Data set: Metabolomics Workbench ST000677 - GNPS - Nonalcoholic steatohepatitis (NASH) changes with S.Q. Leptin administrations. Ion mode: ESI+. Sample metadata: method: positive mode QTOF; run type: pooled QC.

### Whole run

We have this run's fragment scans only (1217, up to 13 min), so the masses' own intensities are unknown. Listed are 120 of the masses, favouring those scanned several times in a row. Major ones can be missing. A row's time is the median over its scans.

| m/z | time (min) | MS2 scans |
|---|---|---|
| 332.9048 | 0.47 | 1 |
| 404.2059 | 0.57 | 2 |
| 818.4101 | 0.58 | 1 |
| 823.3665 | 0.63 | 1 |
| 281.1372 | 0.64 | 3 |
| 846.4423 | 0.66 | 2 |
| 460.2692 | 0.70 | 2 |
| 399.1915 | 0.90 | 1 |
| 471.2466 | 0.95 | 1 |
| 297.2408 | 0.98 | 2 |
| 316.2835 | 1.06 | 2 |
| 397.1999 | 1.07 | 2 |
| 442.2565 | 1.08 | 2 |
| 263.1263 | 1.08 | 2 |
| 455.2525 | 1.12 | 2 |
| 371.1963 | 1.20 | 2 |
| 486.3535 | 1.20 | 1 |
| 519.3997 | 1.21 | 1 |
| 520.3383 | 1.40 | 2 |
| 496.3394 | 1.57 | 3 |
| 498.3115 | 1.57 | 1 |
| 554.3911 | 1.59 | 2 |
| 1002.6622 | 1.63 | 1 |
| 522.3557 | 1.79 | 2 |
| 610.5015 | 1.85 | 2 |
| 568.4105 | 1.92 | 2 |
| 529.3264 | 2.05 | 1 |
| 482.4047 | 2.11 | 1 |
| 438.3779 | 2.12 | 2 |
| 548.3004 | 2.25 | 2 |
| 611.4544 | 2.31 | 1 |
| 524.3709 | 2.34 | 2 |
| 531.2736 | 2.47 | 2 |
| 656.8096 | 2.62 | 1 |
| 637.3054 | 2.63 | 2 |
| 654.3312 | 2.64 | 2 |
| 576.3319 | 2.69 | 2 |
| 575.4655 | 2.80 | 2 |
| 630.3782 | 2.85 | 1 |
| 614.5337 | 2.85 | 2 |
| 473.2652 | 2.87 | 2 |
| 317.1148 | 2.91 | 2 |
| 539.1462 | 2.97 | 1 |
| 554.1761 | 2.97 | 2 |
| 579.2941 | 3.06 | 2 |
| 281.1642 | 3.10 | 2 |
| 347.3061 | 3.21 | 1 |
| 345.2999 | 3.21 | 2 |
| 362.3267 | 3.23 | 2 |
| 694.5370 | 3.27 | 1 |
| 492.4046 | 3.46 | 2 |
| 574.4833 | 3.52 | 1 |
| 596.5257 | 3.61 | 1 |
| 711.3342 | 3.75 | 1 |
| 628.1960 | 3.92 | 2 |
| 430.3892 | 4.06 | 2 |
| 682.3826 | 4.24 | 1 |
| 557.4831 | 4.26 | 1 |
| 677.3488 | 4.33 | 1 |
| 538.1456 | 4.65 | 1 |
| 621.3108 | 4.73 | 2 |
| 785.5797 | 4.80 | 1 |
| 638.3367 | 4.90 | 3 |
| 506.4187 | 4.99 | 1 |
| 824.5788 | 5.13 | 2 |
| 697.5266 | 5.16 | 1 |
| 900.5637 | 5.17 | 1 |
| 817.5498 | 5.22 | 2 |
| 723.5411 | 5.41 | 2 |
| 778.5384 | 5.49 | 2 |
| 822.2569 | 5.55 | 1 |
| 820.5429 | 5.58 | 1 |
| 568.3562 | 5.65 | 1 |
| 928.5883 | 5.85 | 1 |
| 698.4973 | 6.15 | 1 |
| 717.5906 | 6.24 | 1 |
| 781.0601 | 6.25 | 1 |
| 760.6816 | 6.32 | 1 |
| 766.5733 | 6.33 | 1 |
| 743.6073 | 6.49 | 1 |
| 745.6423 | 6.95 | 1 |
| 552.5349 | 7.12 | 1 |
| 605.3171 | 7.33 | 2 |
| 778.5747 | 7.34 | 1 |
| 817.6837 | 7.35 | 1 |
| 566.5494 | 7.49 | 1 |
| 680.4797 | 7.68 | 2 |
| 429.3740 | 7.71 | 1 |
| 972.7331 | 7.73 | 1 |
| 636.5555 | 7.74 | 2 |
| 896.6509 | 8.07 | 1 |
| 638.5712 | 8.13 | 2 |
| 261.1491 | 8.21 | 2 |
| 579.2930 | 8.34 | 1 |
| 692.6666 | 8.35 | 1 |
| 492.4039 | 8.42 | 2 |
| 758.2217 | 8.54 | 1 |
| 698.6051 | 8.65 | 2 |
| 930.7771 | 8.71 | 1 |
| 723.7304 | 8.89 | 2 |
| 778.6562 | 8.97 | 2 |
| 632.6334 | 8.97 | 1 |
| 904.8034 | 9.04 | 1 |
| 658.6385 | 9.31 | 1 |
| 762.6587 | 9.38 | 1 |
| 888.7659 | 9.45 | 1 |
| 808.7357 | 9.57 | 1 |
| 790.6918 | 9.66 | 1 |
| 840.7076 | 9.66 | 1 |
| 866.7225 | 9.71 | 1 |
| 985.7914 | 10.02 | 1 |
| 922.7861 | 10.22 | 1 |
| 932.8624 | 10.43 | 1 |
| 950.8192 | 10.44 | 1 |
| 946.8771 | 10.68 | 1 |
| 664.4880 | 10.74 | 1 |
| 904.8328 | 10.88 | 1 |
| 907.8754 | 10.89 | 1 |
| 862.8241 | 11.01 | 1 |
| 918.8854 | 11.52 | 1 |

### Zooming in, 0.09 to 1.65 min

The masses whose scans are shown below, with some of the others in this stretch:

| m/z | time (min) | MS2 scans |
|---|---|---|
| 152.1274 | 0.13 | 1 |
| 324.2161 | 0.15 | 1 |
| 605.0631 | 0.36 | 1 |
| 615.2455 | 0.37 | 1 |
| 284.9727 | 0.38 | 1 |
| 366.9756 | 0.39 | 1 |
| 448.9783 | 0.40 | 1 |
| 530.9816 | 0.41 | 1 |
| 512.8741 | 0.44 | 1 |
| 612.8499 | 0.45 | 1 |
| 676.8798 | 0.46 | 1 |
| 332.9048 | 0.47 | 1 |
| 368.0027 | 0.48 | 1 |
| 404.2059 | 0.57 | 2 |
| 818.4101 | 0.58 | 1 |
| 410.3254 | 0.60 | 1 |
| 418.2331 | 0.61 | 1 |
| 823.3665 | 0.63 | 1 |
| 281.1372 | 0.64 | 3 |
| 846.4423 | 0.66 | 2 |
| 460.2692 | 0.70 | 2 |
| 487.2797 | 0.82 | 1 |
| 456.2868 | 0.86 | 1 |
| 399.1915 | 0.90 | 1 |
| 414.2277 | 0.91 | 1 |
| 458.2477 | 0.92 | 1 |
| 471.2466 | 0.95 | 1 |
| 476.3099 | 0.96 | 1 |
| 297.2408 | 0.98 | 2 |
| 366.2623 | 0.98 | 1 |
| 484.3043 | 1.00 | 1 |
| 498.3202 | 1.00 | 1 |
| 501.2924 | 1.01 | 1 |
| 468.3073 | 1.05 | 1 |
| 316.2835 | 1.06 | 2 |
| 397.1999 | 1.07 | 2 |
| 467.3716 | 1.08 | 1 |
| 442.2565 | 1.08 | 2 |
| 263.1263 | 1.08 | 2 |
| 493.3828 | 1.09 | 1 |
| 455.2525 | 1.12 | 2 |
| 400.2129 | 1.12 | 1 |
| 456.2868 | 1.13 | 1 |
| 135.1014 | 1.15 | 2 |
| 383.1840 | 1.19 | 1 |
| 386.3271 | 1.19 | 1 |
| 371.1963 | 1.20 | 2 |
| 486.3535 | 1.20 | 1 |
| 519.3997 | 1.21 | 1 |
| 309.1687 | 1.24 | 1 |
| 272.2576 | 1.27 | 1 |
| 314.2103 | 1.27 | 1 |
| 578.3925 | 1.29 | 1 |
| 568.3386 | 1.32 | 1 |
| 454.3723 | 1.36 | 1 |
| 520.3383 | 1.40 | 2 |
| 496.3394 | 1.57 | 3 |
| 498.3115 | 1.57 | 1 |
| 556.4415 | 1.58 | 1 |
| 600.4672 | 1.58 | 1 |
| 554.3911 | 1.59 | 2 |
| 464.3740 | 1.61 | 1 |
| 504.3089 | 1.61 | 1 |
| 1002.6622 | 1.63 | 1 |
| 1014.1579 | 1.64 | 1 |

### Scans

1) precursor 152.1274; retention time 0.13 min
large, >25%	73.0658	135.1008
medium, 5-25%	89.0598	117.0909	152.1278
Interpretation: Composition C6H18NO3+; not identified further. Estimated probability 0.91.
Peaks:
m/z 73.0658 C4H9O+
m/z 89.0598 C4H9O2+
m/z 117.0909 C6H13O2+ loss of H2O + NH3
m/z 135.1008 C6H15O3+ loss of NH3
m/z 152.1278 C6H18NO3+ precursor
Structure candidates for C6H14O3 [M+NH4]+, most likely first:
2-(2-Ethoxyethoxy)ethanol, CCOCCOCCO: 0.12
something else: 0.88

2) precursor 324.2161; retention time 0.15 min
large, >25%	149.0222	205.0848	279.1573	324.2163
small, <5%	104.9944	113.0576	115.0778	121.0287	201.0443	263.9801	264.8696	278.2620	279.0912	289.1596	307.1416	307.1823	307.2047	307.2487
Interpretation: Mass differences fit C2H7N to 279.1573. Formula candidates: C18H30NO4+, score 0.54. If C18H30NO4+: peaks explained: 279.1573 C16H23O4+, 149.0222 C8H5O3+. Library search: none.

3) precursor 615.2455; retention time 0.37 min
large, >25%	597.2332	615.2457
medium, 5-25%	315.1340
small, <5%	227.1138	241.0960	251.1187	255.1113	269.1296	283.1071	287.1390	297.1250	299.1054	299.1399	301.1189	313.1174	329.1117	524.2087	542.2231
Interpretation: Ion C33H35N4O8+, likely [M+H]+ of C33H34N4O8; structure open. Estimated probability 0.95.
Peaks:
m/z 255.1113 C15H15N2O2+
m/z 283.1071 C16H15N2O3+
m/z 287.1390 C16H19N2O3+
m/z 299.1054 C21H15O2+
m/z 299.1399 C17H19N2O3+
m/z 301.1189 C16H17N2O4+
m/z 315.1340 C17H19N2O4+
m/z 524.2087 C32H30NO6+ loss of CH5N3O2
m/z 597.2332 C33H33N4O7+ loss of H2O
m/z 615.2457 C33H35N4O8+ precursor

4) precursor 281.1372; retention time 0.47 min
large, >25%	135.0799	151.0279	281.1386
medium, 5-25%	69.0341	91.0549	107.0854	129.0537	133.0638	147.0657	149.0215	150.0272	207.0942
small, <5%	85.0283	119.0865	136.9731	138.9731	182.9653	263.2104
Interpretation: Ion C15H21O5+, likely [M+H]+ of C15H20O5; structure open. Estimated probability 0.74.
Peaks:
m/z 69.0341 C4H5O+
m/z 85.0283 C4H5O2+
m/z 91.0549 C7H7+
m/z 107.0854 C8H11+
m/z 119.0865 C9H11+
m/z 129.0537 C6H9O3+
m/z 133.0638 C9H9O+
m/z 135.0799 C9H11O+
m/z 147.0657 C6H11O4+
m/z 281.1386 C15H21O5+ precursor

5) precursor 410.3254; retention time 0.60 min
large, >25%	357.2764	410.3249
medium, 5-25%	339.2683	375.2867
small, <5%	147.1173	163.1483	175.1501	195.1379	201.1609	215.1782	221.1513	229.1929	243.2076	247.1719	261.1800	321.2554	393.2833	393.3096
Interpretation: ChenoDeoxyCholic acid, CC(CCC(=O)O)C1CCC2C3C(O)CC4CC(O)CCC4(C)C3CCC12C or a close isomer (C24H40O4, [M+NH4]+). Estimated probability 0.96.
Peaks:
m/z 339.2683 C24H35O+
m/z 357.2764 C24H37O2+ loss of 2 H2O + NH3
m/z 375.2867 C24H39O3+ loss of H2O + NH3
m/z 410.3249 C24H44NO4+ precursor

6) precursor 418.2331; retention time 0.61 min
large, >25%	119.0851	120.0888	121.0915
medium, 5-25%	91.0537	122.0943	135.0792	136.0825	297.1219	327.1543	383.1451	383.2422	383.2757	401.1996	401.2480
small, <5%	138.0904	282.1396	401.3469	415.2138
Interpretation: By mass alone: 119.0851 C9H11+, 91.0537 C7H7+. No confident formula. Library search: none.

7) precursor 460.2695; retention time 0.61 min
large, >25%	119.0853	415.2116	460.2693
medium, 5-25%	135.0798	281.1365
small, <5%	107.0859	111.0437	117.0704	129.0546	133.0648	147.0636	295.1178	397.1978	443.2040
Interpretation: Tentative composition C26H38NO6+. Estimated probability 0.59.
Peaks:
m/z 119.0853 C9H11+
m/z 135.0798 C9H11O+
m/z 281.1365 C15H21O5+
m/z 415.2116 C24H31O6+ loss of C2H7N
m/z 460.2693 C26H38NO6+ precursor

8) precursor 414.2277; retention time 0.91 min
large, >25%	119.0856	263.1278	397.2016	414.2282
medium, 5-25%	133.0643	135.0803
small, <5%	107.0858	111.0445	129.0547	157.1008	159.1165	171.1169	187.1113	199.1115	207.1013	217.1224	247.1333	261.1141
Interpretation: Composition C24H32NO5+; not identified further. Estimated probability 0.99.
Peaks:
m/z 107.0858 C8H11+
m/z 119.0856 C9H11+
m/z 133.0643 C9H9O+
m/z 135.0803 C9H11O+
m/z 207.1013 C12H15O3+
m/z 247.1333 C15H19O3+
m/z 263.1278 C15H19O4+
m/z 397.2016 C24H29O5+ loss of NH3
m/z 414.2282 C24H32NO5+ precursor

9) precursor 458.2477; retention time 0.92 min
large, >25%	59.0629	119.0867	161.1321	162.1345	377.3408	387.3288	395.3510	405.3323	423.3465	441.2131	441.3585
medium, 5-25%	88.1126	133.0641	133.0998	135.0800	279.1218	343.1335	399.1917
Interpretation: By mass alone: 161.1321 C12H17+, 88.1126 C5H14N+. No confident formula. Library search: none.

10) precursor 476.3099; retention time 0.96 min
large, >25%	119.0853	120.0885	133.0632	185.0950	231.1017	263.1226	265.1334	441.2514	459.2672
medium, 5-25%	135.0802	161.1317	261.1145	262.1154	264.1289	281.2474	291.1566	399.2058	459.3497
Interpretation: By mass alone: 161.1317 C12H17+, 119.0853 C9H11+. No confident formula. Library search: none.

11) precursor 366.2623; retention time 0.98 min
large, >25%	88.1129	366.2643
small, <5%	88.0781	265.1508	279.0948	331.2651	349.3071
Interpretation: Tentative composition C21H36NO4+. Estimated probability 0.85.
Peaks:
m/z 88.1129 C5H14N+
m/z 366.2643 C21H36NO4+ precursor
Structure candidates for C21H35NO4 [M+H]+, most likely first:
CCCCCCCCCCCCNC(Cc1ccc(O)c(O)c1)C(=O)O: 0.05
something else: 0.95

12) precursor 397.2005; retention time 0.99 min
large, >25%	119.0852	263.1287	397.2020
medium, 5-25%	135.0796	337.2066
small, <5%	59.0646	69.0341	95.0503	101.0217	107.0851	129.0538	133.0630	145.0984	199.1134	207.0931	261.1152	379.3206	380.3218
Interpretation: Composition C24H29O5+; not identified further. Estimated probability 0.94.
Peaks:
m/z 119.0852 C9H11+
m/z 135.0796 C9H11O+
m/z 263.1287 C15H19O4+
m/z 397.2020 C24H29O5+ precursor
Structure candidates for C24H30O6 [M+H-H2O]+, most likely first:
Dimethyldibenzylidene sorbitol, Cc1ccc(C2OC3COC(c4ccc(C)c(C)c4)OC3C(C(O)CO)O2)cc1C: 0.21
Cc1ccc(C)c(C2OC3COC(c4cc(C)ccc4C)OC3C(C(O)CO)O2)c1: 0.04
something else: 0.75

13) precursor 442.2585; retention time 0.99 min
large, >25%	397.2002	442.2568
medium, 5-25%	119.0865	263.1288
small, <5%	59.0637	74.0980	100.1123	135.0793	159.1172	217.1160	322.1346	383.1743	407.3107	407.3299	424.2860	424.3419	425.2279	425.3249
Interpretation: Mass differences fit C2H7N to 397.2002. By mass alone: 159.1172 C12H15+, 119.0865 C9H11+, 100.1123 C6H14N+. Formula candidates: C26H36NO5+, score 0.48. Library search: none.

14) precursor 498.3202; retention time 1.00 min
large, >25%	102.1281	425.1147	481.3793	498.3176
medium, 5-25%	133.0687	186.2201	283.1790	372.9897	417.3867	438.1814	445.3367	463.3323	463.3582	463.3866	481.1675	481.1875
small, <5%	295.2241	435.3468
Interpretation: By mass alone: 102.1281 C6H16N+. No confident formula. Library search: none.

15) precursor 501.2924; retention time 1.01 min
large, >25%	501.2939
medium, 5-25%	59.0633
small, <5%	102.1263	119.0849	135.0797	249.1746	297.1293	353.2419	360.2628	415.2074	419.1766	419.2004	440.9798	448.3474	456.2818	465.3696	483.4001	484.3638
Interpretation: By mass alone: 119.0849 C9H11+. No confident formula. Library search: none.

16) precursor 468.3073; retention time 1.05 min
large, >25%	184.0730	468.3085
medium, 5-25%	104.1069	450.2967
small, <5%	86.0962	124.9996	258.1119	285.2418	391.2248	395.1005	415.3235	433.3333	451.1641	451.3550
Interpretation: [M+H]+ of LPC 14:0, C22H46NO7P (rule-based lipid annotation).
Peaks:
m/z 104.1069 C5H14NO+
m/z 124.9996 C2H6O4P+
m/z 184.0730 C5H15NO4P+
m/z 285.2418 C17H33O3+
m/z 450.2967 C22H45NO6P+ loss of H2O
m/z 468.3085 C22H47NO7P+ precursor

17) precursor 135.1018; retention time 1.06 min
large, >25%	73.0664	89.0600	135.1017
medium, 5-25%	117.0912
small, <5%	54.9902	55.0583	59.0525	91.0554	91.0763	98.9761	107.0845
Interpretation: Tentative composition C6H15O3+. The call may need more than this one scan.

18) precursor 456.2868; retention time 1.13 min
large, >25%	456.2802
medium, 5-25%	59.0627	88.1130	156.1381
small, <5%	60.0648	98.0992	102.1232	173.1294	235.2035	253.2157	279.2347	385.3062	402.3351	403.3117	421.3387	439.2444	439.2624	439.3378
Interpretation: By mass alone: 88.1130 C5H14N+. No confident formula. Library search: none.

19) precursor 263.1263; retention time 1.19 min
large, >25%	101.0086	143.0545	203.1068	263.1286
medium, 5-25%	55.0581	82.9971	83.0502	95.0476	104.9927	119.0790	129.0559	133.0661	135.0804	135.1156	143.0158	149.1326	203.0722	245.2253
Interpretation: Composition C15H19O4+; not identified further. A better scan would help confirm this.

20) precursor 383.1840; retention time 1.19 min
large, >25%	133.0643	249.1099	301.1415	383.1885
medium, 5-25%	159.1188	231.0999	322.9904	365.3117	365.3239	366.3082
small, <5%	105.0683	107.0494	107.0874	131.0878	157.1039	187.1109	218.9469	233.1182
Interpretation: Tentative composition C23H27O5+. Another ion of the same compound would help confirm this. Estimated probability 0.62.
Peaks:
m/z 133.0643 C9H9O+
m/z 231.0999 C14H15O3+
m/z 301.1415 C18H21O4+ loss of C5H6O
m/z 383.1885 C23H27O5+ precursor

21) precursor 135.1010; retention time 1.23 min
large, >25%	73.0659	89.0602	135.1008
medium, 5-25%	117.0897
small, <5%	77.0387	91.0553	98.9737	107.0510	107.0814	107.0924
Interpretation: Tentative composition C6H15O3+. The call may need more than this one scan.

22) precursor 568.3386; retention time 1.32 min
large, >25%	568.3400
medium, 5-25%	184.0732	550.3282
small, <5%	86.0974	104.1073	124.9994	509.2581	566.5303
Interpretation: [M+H]+ of LPC 22:6, C30H50NO7P (rule-based lipid annotation).
Peaks:
m/z 104.1073 C5H14NO+
m/z 124.9994 C2H6O4P+
m/z 184.0732 C5H15NO4P+
m/z 550.3282 C30H49NO6P+ loss of H2O
m/z 568.3400 C30H51NO7P+ precursor

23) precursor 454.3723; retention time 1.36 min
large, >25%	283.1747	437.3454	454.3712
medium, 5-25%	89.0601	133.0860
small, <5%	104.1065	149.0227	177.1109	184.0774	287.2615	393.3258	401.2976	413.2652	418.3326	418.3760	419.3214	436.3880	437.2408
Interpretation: Ion C23H52NO7+, likely [M+NH4]+ of C23H48O7; structure open. Estimated probability 0.95.
Peaks:
m/z 89.0601 C4H9O2+
m/z 133.0860 C6H13O3+
m/z 177.1109 C8H17O4+
m/z 283.1747 C12H27O7+
m/z 437.3454 C23H49O7+ loss of NH3
m/z 454.3712 C23H52NO7+ precursor
Structure candidates for C23H48O7 [M+NH4]+, most likely first:
CCCCCCCCCCCOCCOCCOCCOCCOCCOCCO: 0.39
CCCCCCCCCC(C)OCCOCCOCCOCCOCCOCCO (in silico): 0.03
something else: 0.58

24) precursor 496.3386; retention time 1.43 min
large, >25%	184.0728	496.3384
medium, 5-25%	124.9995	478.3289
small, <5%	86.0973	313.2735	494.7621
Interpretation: Composition C24H51NO7P+; not identified further. Estimated probability 0.99.
Peaks:
m/z 124.9995 C2H6O4P+
m/z 184.0728 C5H15NO4P+
m/z 478.3289 C24H49NO6P+ loss of H2O
m/z 496.3384 C24H51NO7P+ precursor

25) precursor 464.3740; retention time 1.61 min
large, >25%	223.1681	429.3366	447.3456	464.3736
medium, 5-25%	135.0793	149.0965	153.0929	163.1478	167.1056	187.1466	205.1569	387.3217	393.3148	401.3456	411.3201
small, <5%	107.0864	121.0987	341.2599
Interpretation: Tentative composition C28H50NO4+. Estimated probability 0.81.
Peaks:
m/z 135.0793 C9H11O+
m/z 149.0965 C10H13O+
m/z 163.1478 C12H19+
m/z 167.1056 C10H15O2+
m/z 223.1681 C14H23O2+
m/z 393.3148 C28H41O+
m/z 429.3366 C28H45O3+ loss of H2O + NH3
m/z 447.3456 C28H47O4+ loss of NH3
m/z 464.3736 C28H50NO4+ precursor

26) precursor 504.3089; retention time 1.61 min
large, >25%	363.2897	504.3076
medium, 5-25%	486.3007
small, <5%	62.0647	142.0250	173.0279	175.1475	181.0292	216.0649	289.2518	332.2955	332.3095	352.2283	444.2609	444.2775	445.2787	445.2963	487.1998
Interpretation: LPE 20:3, C25H46NO7P, [M+H]+; lysophosphatidylethanolamine by its class-specific fragments. The chain is known only by its carbons and double bonds.
Peaks:
m/z 332.2955 C22H38NO+
m/z 363.2897 C23H39O3+
m/z 486.3007 C25H45NO6P+ loss of H2O
m/z 504.3076 C25H47NO7P+ precursor

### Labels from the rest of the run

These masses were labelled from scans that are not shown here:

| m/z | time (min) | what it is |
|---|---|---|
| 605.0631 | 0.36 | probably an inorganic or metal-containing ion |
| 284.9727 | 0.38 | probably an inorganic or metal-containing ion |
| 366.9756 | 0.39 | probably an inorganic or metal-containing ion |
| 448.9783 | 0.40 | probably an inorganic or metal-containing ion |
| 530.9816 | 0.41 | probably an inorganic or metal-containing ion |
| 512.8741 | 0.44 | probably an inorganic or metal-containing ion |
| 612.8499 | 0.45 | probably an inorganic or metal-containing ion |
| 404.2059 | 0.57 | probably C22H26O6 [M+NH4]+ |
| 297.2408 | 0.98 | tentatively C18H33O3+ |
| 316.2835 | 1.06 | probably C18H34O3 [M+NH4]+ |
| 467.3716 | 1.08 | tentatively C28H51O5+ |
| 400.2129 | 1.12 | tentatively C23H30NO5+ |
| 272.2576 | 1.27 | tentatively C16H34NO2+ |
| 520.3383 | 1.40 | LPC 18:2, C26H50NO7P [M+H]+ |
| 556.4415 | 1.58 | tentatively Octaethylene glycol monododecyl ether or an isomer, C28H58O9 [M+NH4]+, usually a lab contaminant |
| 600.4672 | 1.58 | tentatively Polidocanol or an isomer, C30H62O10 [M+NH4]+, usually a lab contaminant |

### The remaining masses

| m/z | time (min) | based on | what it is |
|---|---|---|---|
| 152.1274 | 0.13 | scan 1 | C6H18NO3+ |
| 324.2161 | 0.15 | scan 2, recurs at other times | unknown (perhaps background, or a peak's tail) |
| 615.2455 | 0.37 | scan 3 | probably C33H34N4O8 [M+H]+ |
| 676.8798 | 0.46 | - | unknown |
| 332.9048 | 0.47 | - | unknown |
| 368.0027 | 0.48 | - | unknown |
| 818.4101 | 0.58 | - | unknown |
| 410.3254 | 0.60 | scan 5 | ChenoDeoxyCholic acid or an isomer, C24H40O4 [M+NH4]+ |
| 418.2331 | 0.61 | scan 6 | unknown |
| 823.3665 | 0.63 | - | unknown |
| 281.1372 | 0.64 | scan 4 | probably C15H20O5 [M+H]+ |
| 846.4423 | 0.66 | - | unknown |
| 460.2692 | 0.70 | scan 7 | tentatively C26H38NO6+ |
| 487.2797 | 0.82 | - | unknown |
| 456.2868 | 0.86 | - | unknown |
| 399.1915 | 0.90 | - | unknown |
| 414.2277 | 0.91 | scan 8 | C24H32NO5+ |
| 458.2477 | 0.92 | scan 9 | unknown |
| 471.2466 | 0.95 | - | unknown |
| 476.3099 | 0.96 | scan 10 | unknown |
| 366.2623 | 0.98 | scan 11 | tentatively C21H36NO4+ |
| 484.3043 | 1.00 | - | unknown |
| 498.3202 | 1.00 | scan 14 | unknown |
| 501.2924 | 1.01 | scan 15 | unknown |
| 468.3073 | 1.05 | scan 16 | LPC 14:0, C22H46NO7P [M+H]+ |
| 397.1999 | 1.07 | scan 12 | C24H29O5+ |
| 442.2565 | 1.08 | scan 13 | unknown |
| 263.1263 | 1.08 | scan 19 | probably C15H19O4+ |
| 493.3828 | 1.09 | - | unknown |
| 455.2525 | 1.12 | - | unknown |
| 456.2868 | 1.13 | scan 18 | unknown |
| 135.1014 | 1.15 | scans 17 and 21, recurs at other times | tentatively C6H15O3+ (perhaps background, or a peak's tail) |
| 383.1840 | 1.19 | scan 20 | tentatively C23H27O5+ |
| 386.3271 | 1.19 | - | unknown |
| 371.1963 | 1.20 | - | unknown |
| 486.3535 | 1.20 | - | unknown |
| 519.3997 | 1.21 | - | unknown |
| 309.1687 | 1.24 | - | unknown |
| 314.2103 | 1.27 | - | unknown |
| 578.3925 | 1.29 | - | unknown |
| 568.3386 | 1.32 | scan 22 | LPC 22:6, C30H50NO7P [M+H]+ |
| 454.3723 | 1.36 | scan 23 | probably C23H48O7 [M+NH4]+ |
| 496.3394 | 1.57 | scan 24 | C24H51NO7P+ |
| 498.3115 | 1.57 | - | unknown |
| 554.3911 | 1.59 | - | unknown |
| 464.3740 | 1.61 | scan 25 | tentatively C28H50NO4+ |
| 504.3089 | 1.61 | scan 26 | LPE 20:3, C25H46NO7P [M+H]+ |
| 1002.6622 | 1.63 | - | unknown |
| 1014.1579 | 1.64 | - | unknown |